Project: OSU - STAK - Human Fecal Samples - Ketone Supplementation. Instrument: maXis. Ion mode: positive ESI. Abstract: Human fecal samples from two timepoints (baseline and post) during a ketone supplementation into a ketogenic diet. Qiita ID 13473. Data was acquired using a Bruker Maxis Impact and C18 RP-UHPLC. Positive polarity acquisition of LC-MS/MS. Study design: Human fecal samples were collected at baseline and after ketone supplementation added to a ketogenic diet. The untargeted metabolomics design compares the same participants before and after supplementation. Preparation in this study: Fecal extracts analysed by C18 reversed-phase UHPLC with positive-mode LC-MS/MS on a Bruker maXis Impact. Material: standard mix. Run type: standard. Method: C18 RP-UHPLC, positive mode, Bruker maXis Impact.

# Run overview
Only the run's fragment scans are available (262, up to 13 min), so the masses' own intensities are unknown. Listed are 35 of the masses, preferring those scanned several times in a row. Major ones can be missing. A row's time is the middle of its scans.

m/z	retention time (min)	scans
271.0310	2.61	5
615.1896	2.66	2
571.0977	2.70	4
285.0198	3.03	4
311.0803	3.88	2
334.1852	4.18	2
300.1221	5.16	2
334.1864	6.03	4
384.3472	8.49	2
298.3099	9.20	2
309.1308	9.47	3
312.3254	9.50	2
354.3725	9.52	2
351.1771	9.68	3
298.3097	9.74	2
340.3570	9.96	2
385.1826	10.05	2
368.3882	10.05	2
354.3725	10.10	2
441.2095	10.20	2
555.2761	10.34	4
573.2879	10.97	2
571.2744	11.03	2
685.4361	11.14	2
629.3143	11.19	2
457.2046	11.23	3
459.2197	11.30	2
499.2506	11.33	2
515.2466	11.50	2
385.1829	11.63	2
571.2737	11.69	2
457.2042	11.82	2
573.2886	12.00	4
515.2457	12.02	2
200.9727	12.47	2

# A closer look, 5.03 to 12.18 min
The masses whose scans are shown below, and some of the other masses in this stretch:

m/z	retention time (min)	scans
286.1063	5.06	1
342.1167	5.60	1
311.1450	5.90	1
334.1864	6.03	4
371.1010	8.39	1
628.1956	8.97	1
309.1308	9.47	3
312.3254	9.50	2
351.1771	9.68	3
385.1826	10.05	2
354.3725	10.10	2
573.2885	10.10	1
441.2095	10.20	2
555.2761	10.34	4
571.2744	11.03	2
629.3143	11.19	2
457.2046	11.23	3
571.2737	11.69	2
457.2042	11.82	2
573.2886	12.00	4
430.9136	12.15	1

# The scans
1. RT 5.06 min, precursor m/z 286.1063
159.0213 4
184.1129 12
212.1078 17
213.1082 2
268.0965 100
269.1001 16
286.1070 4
[M+H]+ of C16H15NO4, probably Coumarin 343, O=C(O)c1cc2cc3c4c(c2oc1=O)CCCN4CCC3. (p = 0.82). Likely class: Coumarins and derivatives.
Fragment ions: m/z 184.1129 C13H14N+ (loss of C3H2O4); m/z 212.1078 C14H14NO+ (loss of C2H2O3); m/z 268.0965 C16H14NO3+ (loss of H2O); m/z 286.1070 C16H16NO4+ (precursor)
Chance of each structure for C16H15NO4 [M+H]+: Coumarin 343, O=C(O)c1cc2cc3c4c(c2oc1=O)CCCN4CCC3, p=0.82; not listed, p=0.18

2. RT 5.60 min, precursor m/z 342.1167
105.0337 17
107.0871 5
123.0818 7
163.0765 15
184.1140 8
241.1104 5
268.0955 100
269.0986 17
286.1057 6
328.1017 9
Ion formula probably C15H20NO8+. This spectrum alone may not be enough to confirm it.

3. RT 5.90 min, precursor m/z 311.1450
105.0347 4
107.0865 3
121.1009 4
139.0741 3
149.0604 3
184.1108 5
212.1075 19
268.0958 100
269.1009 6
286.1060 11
Ion formula probably C14H24NaO6+. This spectrum alone may not be enough to confirm it. Some main peaks are unassigned, so the spectrum may be mixed.

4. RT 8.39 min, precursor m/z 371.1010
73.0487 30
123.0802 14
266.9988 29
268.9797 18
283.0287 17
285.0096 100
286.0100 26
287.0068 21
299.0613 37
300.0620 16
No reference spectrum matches. No confident formula. Small ions: 123.0802 C8H11O+.

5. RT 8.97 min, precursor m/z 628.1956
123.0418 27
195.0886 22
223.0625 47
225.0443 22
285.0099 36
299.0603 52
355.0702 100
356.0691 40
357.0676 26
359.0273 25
Likely siloxane background ion. (p = 0.95)

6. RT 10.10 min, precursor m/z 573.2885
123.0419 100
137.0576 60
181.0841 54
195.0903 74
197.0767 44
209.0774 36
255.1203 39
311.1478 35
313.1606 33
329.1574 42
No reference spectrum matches. No confident formula.

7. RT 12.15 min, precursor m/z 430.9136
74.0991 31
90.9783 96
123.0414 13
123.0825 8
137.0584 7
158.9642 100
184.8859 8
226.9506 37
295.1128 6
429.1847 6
Likely salt cluster ion. (p = 0.80)

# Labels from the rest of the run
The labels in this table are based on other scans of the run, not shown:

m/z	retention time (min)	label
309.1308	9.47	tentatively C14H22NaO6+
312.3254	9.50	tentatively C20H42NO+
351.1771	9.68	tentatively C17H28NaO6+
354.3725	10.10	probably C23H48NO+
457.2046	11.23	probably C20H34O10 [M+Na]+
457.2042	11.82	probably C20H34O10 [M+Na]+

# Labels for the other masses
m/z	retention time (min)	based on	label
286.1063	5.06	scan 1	likely Coumarin 343, C16H15NO4 [M+H]+, usually a lab contaminant
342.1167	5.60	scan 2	tentatively C15H20NO8+
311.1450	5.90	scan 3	tentatively C14H24NaO6+ (the spectrum may be mixed)
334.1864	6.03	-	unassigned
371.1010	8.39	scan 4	unassigned
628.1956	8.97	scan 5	probably a siloxane background ion
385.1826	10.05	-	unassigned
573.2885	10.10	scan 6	unassigned
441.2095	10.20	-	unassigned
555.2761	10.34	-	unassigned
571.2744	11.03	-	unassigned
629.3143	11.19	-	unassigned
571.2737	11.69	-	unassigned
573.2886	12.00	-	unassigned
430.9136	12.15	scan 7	probably a salt cluster ion